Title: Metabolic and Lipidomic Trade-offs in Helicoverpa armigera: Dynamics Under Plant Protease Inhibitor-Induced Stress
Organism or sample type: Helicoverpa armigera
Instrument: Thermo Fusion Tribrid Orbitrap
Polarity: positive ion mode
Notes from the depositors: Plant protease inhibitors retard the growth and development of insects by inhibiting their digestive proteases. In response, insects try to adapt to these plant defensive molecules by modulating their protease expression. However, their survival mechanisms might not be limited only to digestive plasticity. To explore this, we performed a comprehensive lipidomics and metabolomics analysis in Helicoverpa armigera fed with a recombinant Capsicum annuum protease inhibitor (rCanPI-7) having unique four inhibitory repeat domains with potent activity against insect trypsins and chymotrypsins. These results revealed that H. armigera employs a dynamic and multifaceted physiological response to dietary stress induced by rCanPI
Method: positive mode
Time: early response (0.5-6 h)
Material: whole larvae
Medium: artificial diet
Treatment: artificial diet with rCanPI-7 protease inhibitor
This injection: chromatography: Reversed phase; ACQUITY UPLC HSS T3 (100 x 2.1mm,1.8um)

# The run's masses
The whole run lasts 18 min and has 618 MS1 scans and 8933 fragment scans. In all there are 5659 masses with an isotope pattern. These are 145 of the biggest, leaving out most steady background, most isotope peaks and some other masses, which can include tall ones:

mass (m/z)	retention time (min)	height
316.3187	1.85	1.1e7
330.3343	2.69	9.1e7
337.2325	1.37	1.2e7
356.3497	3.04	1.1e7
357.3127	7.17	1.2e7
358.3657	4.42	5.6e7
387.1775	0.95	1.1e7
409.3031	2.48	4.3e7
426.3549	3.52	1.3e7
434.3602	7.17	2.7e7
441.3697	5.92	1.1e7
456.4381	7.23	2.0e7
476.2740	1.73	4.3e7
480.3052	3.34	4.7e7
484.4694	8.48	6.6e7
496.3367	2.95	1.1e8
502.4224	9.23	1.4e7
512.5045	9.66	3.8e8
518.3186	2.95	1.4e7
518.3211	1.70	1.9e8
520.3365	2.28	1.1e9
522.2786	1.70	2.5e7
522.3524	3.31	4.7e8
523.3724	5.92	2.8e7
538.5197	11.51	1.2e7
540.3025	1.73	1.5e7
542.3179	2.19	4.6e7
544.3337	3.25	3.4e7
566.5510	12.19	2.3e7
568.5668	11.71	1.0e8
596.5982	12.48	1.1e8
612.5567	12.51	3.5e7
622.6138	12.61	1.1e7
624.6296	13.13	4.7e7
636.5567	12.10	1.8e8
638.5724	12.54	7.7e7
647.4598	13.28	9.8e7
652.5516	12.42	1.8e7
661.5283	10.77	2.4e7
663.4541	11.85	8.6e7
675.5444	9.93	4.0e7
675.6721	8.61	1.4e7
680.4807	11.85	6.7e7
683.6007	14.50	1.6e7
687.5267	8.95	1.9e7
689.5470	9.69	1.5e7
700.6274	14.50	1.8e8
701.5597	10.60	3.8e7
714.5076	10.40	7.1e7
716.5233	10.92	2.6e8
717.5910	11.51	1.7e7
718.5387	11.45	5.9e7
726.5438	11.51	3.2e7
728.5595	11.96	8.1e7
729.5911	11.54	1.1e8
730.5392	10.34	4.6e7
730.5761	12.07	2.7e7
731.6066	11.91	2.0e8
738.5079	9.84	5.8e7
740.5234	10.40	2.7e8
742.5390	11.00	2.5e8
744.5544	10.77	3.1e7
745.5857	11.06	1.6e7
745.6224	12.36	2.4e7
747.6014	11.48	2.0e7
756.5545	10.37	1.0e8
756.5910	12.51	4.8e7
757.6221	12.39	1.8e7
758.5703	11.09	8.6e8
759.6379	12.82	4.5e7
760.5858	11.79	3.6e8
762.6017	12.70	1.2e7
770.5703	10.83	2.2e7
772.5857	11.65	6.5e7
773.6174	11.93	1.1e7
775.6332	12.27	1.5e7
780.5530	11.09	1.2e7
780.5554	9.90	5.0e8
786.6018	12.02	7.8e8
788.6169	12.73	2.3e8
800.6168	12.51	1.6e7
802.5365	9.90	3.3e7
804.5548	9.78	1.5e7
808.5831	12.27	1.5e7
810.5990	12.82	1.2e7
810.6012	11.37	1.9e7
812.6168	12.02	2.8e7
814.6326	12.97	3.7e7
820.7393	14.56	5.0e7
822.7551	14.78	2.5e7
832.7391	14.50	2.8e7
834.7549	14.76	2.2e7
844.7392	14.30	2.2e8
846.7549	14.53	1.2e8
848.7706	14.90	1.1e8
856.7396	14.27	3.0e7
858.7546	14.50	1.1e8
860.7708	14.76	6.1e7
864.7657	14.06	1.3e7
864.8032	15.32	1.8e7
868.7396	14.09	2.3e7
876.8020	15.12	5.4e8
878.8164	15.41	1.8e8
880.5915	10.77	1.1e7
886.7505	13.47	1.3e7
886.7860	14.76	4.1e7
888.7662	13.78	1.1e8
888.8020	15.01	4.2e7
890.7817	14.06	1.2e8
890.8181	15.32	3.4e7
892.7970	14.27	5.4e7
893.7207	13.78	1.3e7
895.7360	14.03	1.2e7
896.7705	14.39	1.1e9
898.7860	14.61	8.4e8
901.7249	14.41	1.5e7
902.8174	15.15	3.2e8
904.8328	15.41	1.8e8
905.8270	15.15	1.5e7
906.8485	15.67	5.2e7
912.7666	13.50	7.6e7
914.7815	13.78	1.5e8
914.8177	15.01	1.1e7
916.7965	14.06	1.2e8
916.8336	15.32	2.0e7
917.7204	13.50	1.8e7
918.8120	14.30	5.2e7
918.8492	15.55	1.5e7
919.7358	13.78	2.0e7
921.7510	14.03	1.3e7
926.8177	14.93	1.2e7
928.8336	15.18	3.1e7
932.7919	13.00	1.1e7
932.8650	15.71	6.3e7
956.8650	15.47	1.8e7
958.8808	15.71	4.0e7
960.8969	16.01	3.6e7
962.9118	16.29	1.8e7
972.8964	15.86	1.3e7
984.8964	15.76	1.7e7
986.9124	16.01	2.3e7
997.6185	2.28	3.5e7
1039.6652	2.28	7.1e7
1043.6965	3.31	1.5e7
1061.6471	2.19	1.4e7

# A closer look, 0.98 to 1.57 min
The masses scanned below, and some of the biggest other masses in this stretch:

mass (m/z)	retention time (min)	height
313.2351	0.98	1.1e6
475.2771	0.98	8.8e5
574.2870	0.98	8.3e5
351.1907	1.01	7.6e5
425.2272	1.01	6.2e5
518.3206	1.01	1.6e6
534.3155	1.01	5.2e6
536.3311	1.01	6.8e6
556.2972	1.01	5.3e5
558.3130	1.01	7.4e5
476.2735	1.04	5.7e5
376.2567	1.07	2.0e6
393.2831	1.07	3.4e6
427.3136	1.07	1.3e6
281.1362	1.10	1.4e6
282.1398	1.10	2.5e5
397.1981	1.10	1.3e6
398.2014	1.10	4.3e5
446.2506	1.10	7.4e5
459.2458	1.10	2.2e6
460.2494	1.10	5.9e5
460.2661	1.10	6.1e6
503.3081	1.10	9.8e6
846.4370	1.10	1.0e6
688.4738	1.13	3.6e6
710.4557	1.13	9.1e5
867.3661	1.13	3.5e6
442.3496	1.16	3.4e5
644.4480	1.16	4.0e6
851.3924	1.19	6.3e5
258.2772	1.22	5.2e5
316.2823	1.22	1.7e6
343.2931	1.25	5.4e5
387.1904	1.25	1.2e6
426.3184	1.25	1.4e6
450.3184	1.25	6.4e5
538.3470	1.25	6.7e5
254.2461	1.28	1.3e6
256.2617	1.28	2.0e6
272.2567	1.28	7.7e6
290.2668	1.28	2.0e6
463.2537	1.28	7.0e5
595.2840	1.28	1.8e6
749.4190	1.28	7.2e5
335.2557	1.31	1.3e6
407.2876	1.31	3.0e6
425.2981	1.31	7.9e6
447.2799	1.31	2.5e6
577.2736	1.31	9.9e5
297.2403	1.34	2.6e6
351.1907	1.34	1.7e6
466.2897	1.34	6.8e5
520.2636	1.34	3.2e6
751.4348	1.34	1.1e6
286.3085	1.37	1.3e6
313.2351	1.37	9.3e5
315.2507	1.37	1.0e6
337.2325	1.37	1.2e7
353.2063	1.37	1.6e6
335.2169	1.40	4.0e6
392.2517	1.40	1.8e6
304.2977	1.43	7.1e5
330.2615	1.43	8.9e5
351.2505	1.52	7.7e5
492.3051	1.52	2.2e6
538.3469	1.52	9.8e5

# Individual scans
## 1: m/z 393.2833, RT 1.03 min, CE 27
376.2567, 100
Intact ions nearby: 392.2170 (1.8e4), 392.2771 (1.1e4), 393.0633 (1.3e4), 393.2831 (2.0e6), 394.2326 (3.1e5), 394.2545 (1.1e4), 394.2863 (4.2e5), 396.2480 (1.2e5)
Best ion formula, uncertain: C21H37N4O3+. Another ion of the same compound would help confirm this. (p = 0.64).
Fragment ions:
376.2567 C21H34N3O3+ (loss of NH3)

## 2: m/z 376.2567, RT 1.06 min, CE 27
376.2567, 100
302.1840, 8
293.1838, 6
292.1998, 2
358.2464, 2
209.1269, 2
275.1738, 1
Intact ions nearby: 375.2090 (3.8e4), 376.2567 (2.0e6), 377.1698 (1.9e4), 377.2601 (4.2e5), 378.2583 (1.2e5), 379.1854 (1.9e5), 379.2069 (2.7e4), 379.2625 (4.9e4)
Appears at about the same time as scan 1, whose fragments include this mass, so it may be a piece broken off in the ion source. Without that clue: [M+H]+ of C21H33N3O3, probably CC(C)(C)C(=O)Nc1cc(NC(=O)C(C)(C)C)cc(NC(=O)C(C)(C)C)c1. (p = 0.76). Class: Benzene and substituted derivatives.
Possible structures for C21H33N3O3 [M+H]+ (probability):
CC(C)(C)C(=O)Nc1cc(NC(=O)C(C)(C)C)cc(NC(=O)C(C)(C)C)c1: 0.76
something else: 0.24
Fragment ions:
209.1269 C11H17N2O2+
275.1738 C16H23N2O2+ from *c1cc(NC(=O)C(C)(C)C)cc(NC(=O)C(C)(C)C)c1
292.1998 C16H26N3O2+ from *Nc1cc(NC(=O)C(C)(C)C)cc(NC(=O)C(C)(C)C)c1
293.1838 C16H25N2O3+ (loss of C5H9N)
302.1840 C17H24N3O2+ (loss of C4H10O)
358.2464 C21H32N3O2+ (loss of H2O)
376.2567 precursor

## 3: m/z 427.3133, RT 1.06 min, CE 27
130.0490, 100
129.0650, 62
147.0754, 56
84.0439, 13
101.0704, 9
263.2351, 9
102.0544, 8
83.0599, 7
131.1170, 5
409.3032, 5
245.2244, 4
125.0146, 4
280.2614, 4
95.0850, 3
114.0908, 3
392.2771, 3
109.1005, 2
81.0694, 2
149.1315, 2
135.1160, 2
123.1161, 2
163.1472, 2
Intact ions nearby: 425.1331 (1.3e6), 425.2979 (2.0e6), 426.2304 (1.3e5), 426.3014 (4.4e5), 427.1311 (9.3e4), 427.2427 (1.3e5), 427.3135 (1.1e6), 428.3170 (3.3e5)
Ion C23H43N2O5+, likely [M+H]+ of C23H42N2O5; structure open. (p = 0.95). Class: Carboxylic acids and derivatives.
Fragment ions:
83.0599 C4H7N2+
84.0439 C4H6NO+
101.0704 C4H9N2O+
102.0544 C4H8NO2+
129.0650 C5H9N2O2+
130.0490 C5H8NO3+
131.1170 C6H15N2O+
147.0754 C5H11N2O3+
245.2244 C18H29+
263.2351 C18H31O+
409.3032 C23H41N2O4+ (loss of H2O)

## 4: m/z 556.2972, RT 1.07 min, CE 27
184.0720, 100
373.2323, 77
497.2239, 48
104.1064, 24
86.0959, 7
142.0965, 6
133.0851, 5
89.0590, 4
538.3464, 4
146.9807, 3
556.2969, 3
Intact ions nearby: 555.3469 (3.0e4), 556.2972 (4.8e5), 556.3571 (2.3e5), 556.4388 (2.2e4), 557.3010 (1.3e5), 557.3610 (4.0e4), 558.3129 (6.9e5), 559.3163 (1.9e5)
Ion formula C26H48NNaO8P+; adduct and structure open. (p = 0.96). Class: Glycerophospholipids. Another ion of the same compound would help confirm this.
Fragment ions:
86.0959 C5H12N+
89.0590 C4H9O2+
104.1064 C5H14NO+
133.0851 C6H13O3+
497.2239 C23H39NaO8P+ (loss of C3H9N)
556.2969 precursor

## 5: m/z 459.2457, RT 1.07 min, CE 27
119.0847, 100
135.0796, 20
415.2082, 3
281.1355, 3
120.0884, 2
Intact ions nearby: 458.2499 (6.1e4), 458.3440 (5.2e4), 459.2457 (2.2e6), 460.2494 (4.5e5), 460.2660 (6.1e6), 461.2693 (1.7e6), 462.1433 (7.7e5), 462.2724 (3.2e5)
Low-mass fragments fit 119.0847 C9H11+. Ranked ion formulas (unconfirmed): C20H35N4O8+, score 0.18. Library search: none.

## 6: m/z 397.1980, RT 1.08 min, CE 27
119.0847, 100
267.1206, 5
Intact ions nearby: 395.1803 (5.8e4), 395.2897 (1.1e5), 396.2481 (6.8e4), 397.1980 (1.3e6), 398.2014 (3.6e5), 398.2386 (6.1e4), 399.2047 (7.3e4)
Ion formula C24H29O5+; adduct and structure open. (p = 0.96).
Possible structures for C24H30O6 [M+H-H2O]+ (probability):
Dimethyldibenzylidene sorbitol, Cc1ccc(C2OC3COC(c4ccc(C)c(C)c4)OC3C(C(O)CO)O2)cc1C: 0.21
Cc1ccc(C)c(C2OC3COC(c4cc(C)ccc4C)OC3C(C(O)CO)O2)c1: 0.07
something else: 0.72
Fragment ions:
119.0847 C9H11+
267.1206 C14H19O5+

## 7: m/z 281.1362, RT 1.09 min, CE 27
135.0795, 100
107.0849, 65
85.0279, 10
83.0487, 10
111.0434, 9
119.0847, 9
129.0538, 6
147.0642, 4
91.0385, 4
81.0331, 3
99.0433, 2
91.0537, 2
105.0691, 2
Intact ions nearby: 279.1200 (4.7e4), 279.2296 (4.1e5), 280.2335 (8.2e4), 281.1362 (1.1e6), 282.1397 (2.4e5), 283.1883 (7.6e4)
Ion formula C15H21O5+; adduct and structure open. (p = 0.99).
Possible structures for C15H22O6 [M+H-H2O]+ (probability):
Cc1ccc(C2OC(CO)C(O)C(C(O)CO)O2)cc1C: 0.09
Cc1ccc(C2OCC(O)C(C(O)C(O)CO)O2)c(C)c1: 0.05
something else: 0.86
Fragment ions:
83.0487 C5H7O+
85.0279 C4H5O2+
91.0385 C3H7O3+
107.0849 C8H11+
111.0434 C6H7O2+
119.0847 C9H11+
129.0538 C6H9O3+
135.0795 C9H11O+
147.0642 C6H11O4+

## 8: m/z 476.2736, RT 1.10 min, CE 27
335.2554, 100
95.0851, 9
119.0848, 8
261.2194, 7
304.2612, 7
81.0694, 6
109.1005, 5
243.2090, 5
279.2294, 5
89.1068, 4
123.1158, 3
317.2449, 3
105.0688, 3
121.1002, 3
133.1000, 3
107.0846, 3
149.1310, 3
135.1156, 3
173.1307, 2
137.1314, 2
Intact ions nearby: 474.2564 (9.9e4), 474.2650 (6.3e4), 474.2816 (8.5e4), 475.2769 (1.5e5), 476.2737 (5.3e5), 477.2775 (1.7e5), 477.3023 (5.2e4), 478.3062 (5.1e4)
Ion formula C23H43NO7P+; adduct and structure open. (p = 0.97). Class: Glycerophospholipids.
Fragment ions:
81.0694 C6H9+
95.0851 C7H11+
109.1005 C8H13+
119.0848 C9H11+
243.2090 C18H27+
261.2194 C18H29O+
279.2294 C18H31O2+
304.2612 C20H34NO+
335.2554 C21H35O3+

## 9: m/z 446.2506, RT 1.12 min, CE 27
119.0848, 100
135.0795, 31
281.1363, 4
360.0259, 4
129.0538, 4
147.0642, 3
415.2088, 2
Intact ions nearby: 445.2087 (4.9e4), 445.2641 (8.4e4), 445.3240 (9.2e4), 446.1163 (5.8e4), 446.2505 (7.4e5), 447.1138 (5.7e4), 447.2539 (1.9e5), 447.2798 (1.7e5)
Ion C25H36NO6+, likely [M+NH4]+ of C25H32O6; structure open. (p = 0.90).
Possible structures for C25H32O6 [M+NH4]+ (probability):
Cc1ccc(C2OC(C(O)CO)C3OC(c4ccc(C)c(C)c4)OC(C)C3O2)cc1C: 0.13
Cc1ccc(C2OC3COC(c4ccc(C(C)C)cc4)OC3C(C(O)CO)O2)cc1C: 0.09
Cc1ccc(C2OCC3OC(c4ccc(C(C)C)cc4)OC(C(O)CO)C3O2)cc1C: 0.05
something else: 0.73
Fragment ions:
119.0848 C9H11+
135.0795 C9H11O+

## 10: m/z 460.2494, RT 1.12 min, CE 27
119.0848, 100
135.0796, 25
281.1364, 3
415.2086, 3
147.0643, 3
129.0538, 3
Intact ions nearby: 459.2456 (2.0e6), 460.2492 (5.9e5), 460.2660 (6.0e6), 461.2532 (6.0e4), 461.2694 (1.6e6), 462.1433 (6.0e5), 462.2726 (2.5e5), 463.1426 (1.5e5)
Ranked ion formulas (unconfirmed): C29H34NO4+, score 0.64. If right, neutral C29H33NO4, [M+H]+. Assuming C29H34NO4+: peaks explained: 135.0796 C9H11O+, 119.0848 C9H11+. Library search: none. The spectrum may be mixed.

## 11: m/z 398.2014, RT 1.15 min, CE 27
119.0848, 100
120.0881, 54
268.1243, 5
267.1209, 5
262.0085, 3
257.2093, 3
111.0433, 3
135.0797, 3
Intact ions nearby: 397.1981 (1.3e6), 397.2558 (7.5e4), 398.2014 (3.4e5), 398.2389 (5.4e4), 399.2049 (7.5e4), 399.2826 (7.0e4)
Best ion formula, uncertain: C24H29O5+. What was isolated is the M+1 isotope of that ion. (p = 0.90)

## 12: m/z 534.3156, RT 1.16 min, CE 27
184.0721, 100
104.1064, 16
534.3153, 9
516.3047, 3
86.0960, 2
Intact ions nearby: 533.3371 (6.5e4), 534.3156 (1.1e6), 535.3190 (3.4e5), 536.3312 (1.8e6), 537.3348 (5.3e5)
Probably PC 18:2, C26H48NO8P, as [M+H]+. (p = 0.87).
Fragment ions:
104.1064 C5H14NO+
184.0721 C5H15NO4P+
534.3153 precursor

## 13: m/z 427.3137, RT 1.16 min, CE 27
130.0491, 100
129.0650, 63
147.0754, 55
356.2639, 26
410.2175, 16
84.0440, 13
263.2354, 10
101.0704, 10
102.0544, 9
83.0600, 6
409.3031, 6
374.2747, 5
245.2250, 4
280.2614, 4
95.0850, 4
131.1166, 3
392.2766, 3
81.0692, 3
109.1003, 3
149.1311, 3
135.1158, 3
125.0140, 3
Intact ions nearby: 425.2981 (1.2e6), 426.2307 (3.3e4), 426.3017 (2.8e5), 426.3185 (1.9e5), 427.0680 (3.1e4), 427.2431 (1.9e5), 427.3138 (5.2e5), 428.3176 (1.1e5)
Ion C23H43N2O5+, likely [M+H]+ of C23H42N2O5; structure open. (p = 0.93). Class: Carboxylic acids and derivatives.
Fragment ions:
83.0600 C4H7N2+
84.0440 C4H6NO+
101.0704 C4H9N2O+
102.0544 C4H8NO2+
129.0650 C5H9N2O2+
130.0491 C5H8NO3+
147.0754 C5H11N2O3+
245.2250 C18H29+
263.2354 C18H31O+
409.3031 C23H41N2O4+ (loss of H2O)

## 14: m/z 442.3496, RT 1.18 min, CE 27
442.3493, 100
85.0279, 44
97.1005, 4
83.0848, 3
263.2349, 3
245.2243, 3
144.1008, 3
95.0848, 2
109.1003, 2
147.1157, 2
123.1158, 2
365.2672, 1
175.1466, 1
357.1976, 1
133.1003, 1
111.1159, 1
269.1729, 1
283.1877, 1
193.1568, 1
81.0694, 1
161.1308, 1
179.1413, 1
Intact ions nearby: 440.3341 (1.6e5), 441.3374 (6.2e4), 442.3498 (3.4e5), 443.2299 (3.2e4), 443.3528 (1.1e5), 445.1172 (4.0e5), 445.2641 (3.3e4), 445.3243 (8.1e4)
Ion formula C25H48NO5+; adduct and structure open. (p = 0.91). Class: Fatty Acyls.
Fragment ions:
83.0848 C6H11+
85.0279 C4H5O2+
95.0848 C7H11+
97.1005 C7H13+
144.1008 C7H14NO2+
263.2349 C18H31O+
442.3493 precursor

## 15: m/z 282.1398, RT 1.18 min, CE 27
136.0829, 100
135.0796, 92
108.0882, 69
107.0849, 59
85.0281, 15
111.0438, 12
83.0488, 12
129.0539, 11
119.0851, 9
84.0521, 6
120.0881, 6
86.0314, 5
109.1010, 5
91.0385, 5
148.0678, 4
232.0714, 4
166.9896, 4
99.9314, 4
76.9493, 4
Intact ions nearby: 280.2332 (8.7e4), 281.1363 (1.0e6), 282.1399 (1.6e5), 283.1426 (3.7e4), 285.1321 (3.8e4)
Low-mass fragments fit 85.0281 C4H5O2+. No confident formula. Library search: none.

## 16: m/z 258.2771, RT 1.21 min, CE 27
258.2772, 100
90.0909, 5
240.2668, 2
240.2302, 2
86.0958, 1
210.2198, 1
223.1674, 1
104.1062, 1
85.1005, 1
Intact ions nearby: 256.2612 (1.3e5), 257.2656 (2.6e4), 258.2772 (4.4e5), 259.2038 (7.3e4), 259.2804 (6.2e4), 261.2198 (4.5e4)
Best ion formula, uncertain: C16H36NO+. (p = 0.78).
Fragment ions:
85.1005 C6H13+
86.0958 C5H12N+
90.0909 C4H12NO+
104.1062 C5H14NO+
210.2198 C14H28N+
240.2668 C16H34N+ (loss of H2O)
258.2772 precursor

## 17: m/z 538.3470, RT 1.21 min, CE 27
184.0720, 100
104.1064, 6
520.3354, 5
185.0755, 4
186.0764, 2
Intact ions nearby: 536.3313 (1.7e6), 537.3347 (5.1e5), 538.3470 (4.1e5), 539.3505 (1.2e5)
Ion C26H53NO8P+, likely [M+H]+ of C26H52NO8P; structure open. (p = 0.98). Class: Glycerophospholipids.
Fragment ions:
104.1064 C5H14NO+
184.0720 C5H15NO4P+
520.3354 C26H51NO7P+ (loss of H2O)

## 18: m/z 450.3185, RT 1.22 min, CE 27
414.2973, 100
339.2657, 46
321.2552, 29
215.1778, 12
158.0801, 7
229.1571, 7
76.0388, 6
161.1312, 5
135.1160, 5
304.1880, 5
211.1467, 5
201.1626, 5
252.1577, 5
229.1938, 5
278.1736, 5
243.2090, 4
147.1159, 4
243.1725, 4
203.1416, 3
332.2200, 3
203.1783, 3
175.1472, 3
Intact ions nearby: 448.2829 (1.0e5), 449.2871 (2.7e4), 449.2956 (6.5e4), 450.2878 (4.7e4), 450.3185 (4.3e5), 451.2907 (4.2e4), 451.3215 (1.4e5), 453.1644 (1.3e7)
[M+H]+ of C26H43NO5: Glycoursodeoxycholic acid, CC(CCC(=O)NCC(=O)O)C1CCC2C3C(O)CC4CC(O)CCC4(C)C3CCC12C, or an isomer much like it. (p = 0.97). Class: Steroids and steroid derivatives.
Fragment ions:
76.0388 C2H6NO2+
135.1160 C10H15+
147.1159 C11H15+
158.0801 C7H12NO3+
161.1312 C12H17+
201.1626 C15H21+
211.1467 C16H19+
215.1778 C16H23+
229.1571 C16H21O+
229.1938 C17H25+
243.2090 C18H27+
252.1577 C14H22NO3+
278.1736 C16H24NO3+
304.1880 C18H26NO3+
321.2552 C24H33+
339.2657 C24H35O+
414.2973 C26H40NO3+ (loss of 2 H2O)

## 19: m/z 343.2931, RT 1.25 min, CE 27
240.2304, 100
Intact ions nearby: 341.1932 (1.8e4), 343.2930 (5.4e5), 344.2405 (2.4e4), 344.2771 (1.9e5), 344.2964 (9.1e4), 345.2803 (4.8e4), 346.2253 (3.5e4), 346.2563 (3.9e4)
Ion formula C19H39N2O3+; adduct and structure open. (p = 1.00).
Fragment ions:
240.2304 C15H30NO+

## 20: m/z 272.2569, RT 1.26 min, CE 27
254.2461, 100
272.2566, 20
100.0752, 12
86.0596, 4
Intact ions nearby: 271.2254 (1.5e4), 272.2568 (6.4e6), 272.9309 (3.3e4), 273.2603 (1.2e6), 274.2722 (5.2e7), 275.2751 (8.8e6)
Ion C16H34NO2+, likely [M+H]+ of C16H33NO2; structure open. (p = 0.81).
Possible structures for C16H33NO2 [M+H]+ (probability):
CCCCCCCCCCCCN1CCOC(O)C1 (in silico): 0.11
something else: 0.89
Fragment ions:
86.0596 C4H8NO+
100.0752 C5H10NO+
254.2461 C16H32NO+ (loss of H2O)
272.2566 precursor

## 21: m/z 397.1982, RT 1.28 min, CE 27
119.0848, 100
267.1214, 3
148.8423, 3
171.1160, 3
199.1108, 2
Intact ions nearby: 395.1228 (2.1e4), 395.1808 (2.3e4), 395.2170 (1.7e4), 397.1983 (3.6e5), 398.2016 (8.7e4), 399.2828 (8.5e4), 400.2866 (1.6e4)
Ion formula C24H29O5+; adduct and structure open. (p = 0.96).
Possible structures for C24H30O6 [M+H-H2O]+ (probability):
Dimethyldibenzylidene sorbitol, Cc1ccc(C2OC3COC(c4ccc(C)c(C)c4)OC3C(C(O)CO)O2)cc1C: 0.21
Cc1ccc(C)c(C2OC3COC(c4cc(C)ccc4C)OC3C(C(O)CO)O2)c1: 0.07
something else: 0.72
Fragment ions:
119.0848 C9H11+

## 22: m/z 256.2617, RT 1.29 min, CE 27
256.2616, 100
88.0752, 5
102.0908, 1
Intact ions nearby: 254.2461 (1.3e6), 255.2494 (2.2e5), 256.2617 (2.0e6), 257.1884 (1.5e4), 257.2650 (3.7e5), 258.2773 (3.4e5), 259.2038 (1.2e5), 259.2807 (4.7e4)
Ion C16H34NO+, likely [M+H]+ of C16H33NO; structure open. (p = 0.95). Class: Fatty Acyls.
Possible structures for C16H33NO [M+H]+ (probability):
Palmitamide, CCCCCCCCCCCCCCCC(N)=O: 0.46
something else: 0.54
Fragment ions:
88.0752 C4H10NO+
102.0908 C5H12NO+
256.2616 precursor

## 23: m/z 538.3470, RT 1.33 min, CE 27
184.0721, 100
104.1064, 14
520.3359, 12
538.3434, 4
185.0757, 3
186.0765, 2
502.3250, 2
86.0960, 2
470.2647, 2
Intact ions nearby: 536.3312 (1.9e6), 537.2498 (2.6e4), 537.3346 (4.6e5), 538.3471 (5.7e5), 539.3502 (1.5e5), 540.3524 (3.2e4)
Ion C26H53NO8P+, likely [M+H]+ of C26H52NO8P; structure open. (p = 0.97). Class: Glycerophospholipids.
Fragment ions:
104.1064 C5H14NO+
184.0721 C5H15NO4P+
520.3359 C26H51NO7P+ (loss of H2O)
538.3434 precursor

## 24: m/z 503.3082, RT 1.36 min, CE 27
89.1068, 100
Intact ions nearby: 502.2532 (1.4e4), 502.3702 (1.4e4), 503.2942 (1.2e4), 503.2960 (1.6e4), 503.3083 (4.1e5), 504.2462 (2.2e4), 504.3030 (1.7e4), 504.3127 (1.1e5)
Low-mass fragments fit 89.1068 C4H13N2+. Ranked ion formulas (unconfirmed): C23H43N4O8+, score 0.08. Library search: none.

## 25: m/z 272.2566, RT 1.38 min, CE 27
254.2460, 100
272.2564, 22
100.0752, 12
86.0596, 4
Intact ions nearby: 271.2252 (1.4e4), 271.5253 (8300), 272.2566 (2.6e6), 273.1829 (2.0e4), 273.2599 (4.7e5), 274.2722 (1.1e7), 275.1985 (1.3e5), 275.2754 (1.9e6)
Ion C16H34NO2+, likely [M+H]+ of C16H33NO2; structure open. (p = 0.81).
Possible structures for C16H33NO2 [M+H]+ (probability):
CCCCCCCCCCCCN1CCOC(O)C1 (in silico): 0.11
something else: 0.89
Fragment ions:
86.0596 C4H8NO+
100.0752 C5H10NO+
254.2460 C16H32NO+ (loss of H2O)
272.2564 precursor

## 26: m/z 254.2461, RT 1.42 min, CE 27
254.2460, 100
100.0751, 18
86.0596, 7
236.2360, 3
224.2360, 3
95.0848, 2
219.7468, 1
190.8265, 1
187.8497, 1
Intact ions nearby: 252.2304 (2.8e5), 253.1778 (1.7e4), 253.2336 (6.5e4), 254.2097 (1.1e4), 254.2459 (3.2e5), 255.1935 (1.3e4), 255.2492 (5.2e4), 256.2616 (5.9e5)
Elutes with scan 20, and the two masses fit one molecule, C16H33NO2, as [M+H]+ there and [M+H-H2O]+ here. The ion is then C16H32NO+.
Fragment ions:
86.0596 C4H8NO+
95.0848 C7H11+
100.0751 C5H10NO+
224.2360 C15H30N+ (loss of CH2O)
236.2360 C16H30N+ (loss of H2O)
254.2460 precursor

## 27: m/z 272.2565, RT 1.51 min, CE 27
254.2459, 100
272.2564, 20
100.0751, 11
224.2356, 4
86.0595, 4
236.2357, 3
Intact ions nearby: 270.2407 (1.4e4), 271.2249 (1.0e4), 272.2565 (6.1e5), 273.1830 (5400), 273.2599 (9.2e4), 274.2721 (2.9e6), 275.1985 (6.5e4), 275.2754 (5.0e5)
Ion C16H34NO2+, likely [M+H]+ of C16H33NO2; structure open. (p = 0.97).
Fragment ions:
100.0751 C5H10NO+
254.2459 C16H32NO+ (loss of H2O)
272.2564 precursor

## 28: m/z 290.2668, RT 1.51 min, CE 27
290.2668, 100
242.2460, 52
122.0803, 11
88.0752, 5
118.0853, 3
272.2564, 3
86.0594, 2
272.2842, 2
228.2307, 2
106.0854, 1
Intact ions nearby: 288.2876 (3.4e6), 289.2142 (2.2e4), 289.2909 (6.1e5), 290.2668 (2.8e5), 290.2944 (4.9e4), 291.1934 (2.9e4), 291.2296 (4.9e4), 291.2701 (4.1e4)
Ion C16H36NO3+, likely [M+H]+ of C16H35NO3; structure open. (p = 0.79). Class: Organonitrogen compounds.
Possible structures for C16H35NO3 [M+H]+ (probability):
N,N-bis(2-hydroxyethyl)dodecan-1-amine oxide, CCCCCCCCCCCC[N+]([O-])(CCO)CCO: 0.46
something else: 0.54
Fragment ions:
86.0594 C4H8NO+
88.0752 C4H10NO+
118.0853 C5H12NO2+
122.0803 C4H12NO3+
242.2460 C15H32NO+ (loss of CH4O2)
272.2564 C16H34NO2+ (loss of H2O)
290.2668 precursor

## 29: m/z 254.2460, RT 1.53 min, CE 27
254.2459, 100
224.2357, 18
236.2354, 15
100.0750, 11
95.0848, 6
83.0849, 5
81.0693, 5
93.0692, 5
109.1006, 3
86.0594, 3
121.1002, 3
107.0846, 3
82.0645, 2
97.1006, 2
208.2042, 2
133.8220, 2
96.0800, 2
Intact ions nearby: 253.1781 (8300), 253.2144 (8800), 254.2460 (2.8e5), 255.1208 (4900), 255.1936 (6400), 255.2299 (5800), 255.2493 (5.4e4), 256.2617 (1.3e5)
This mass peaks at the same time as that of scan 20, and the two masses fit one molecule, C16H33NO2, as [M+H]+ there and [M+H-H2O]+ here. So this ion is probably C16H32NO+.
Fragment ions:
81.0693 C6H9+
82.0645 C5H8N+
83.0849 C6H11+
86.0594 C4H8NO+
93.0692 C7H9+
95.0848 C7H11+
96.0800 C6H10N+
97.1006 C7H13+
100.0750 C5H10NO+
107.0846 C8H11+
109.1006 C8H13+
121.1002 C9H13+
208.2042 C14H26N+ (loss of C2H6O)
224.2357 C15H30N+ (loss of CH2O)
236.2354 C16H30N+ (loss of H2O)
254.2459 precursor

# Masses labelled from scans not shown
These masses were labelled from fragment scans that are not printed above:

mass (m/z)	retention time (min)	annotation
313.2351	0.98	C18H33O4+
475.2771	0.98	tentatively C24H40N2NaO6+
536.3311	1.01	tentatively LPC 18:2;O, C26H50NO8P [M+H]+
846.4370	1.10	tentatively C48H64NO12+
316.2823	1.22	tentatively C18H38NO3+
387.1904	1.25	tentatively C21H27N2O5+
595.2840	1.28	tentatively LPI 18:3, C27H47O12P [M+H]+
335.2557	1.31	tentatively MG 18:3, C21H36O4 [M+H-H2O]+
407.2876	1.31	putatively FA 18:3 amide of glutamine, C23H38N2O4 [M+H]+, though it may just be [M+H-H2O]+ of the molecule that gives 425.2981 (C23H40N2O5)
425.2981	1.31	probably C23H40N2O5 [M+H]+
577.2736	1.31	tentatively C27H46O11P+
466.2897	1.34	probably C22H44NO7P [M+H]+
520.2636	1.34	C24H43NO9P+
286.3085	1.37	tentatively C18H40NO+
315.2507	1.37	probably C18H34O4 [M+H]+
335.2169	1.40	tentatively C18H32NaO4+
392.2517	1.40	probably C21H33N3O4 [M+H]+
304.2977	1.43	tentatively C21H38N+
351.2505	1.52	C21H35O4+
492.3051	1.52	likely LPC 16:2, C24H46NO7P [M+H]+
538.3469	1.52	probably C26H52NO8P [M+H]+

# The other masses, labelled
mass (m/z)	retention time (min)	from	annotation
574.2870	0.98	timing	probably [M+K]+ of the molecule that gives 536.3311 (tentatively LPC 18:2;O)
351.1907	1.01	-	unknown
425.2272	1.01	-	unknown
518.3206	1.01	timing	probably [M+H-H2O]+ of the molecule that gives 536.3311 (tentatively LPC 18:2;O)
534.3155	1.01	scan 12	likely PC 18:2, C26H48NO8P [M+H]+
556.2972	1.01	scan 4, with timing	probably [M+Na]+ of the molecule that gives 534.3155 (likely PC 18:2)
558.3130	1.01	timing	probably [M+Na]+ of the molecule that gives 536.3311 (tentatively LPC 18:2;O)
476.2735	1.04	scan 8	C23H43NO7P+
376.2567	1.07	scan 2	likely CC(C)(C)C(=O)Nc1cc(NC(=O)C(C)(C)C)cc(NC(=O)C(C)(C)C)c1, C21H33N3O3 [M+H]+, usually a lab contaminant
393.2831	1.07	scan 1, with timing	probably [M+NH4]+ of the molecule that gives 376.2567 (C21H33N3O3), usually a lab contaminant
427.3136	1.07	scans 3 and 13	probably C23H42N2O5 [M+H]+
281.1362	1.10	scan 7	C15H21O5+
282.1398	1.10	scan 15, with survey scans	probably an isotope peak of 281.1362
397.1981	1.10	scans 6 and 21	C24H29O5+
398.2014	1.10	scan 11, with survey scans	probably an isotope peak of 397.1981
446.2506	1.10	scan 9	probably C25H32O6 [M+NH4]+
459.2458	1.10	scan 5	unknown
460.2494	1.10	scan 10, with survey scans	probably an isotope peak of 459.2458
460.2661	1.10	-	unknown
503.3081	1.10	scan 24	unknown
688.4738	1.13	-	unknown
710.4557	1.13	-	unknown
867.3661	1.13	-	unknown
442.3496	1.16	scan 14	C25H48NO5+
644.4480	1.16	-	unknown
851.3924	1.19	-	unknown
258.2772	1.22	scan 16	tentatively C16H36NO+
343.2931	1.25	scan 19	C19H39N2O3+
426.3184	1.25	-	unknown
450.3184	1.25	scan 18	Glycoursodeoxycholic acid or an isomer, C26H43NO5 [M+H]+
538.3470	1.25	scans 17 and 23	probably C26H52NO8P [M+H]+
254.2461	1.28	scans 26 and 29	C16H32NO+
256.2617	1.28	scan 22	probably C16H33NO [M+H]+
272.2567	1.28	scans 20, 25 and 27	probably C16H33NO2 [M+H]+
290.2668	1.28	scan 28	probably C16H35NO3 [M+H]+
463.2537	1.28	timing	probably [M+K]+ of the molecule that gives 425.2981 (C23H40N2O5)
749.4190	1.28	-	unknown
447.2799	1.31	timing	probably [M+Na]+ of the molecule that gives 425.2981 (C23H40N2O5)
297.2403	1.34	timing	probably [M+H-H2O]+ of the molecule that gives 315.2507 (C18H34O4)
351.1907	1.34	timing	probably [M+K]+ of the molecule that gives 335.2169 (tentatively C18H32O4)
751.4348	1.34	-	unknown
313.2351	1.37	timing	probably [M+H]+ of the molecule that gives 335.2169 (tentatively C18H32O4)
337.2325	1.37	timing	probably [M+Na]+ of the molecule that gives 315.2507 (C18H34O4)
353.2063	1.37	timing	probably [M+K]+ of the molecule that gives 315.2507 (C18H34O4)
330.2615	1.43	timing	probably [M+NH4]+ of the molecule that gives 335.2169 (tentatively C18H32O4)

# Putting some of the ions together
- At 1.01 min, 2 masses probably come from one molecule, likely PC 18:2 (C26H48NO8P): 534.3155 [M+H]+ and 556.2972 [M+Na]+.
- At 1.01 min, 4 masses probably come from one molecule, tentatively LPC 18:2;O (C26H50NO8P): 536.3311 [M+H]+, 558.3130 [M+Na]+, 574.2870 [M+K]+ and 518.3206 [M+H-H2O]+.
- At 1.07 min, 2 masses probably come from one molecule, likely CC(C)(C)C(=O)Nc1cc(NC(=O)C(C)(C)C)cc(NC(=O)C(C)(C)C)c1 (C21H33N3O3), usually a lab contaminant: 376.2567 [M+H]+ and 393.2831 [M+NH4]+.
- At 1.31 min, 3 masses probably come from one molecule, C23H40N2O5: 425.2981 [M+H]+, 447.2799 [M+Na]+ and 463.2537 [M+K]+.
- At 1.37 min, 4 masses probably come from one molecule, C18H34O4: 315.2507 [M+H]+, 337.2325 [M+Na]+, 353.2063 [M+K]+ and 297.2403 [M+H-H2O]+.
- At 1.40 min, 4 masses probably come from one molecule, C18H32O4: 335.2169 [M+Na]+, 313.2351 [M+H]+, 330.2615 [M+NH4]+ and 351.1907 [M+K]+.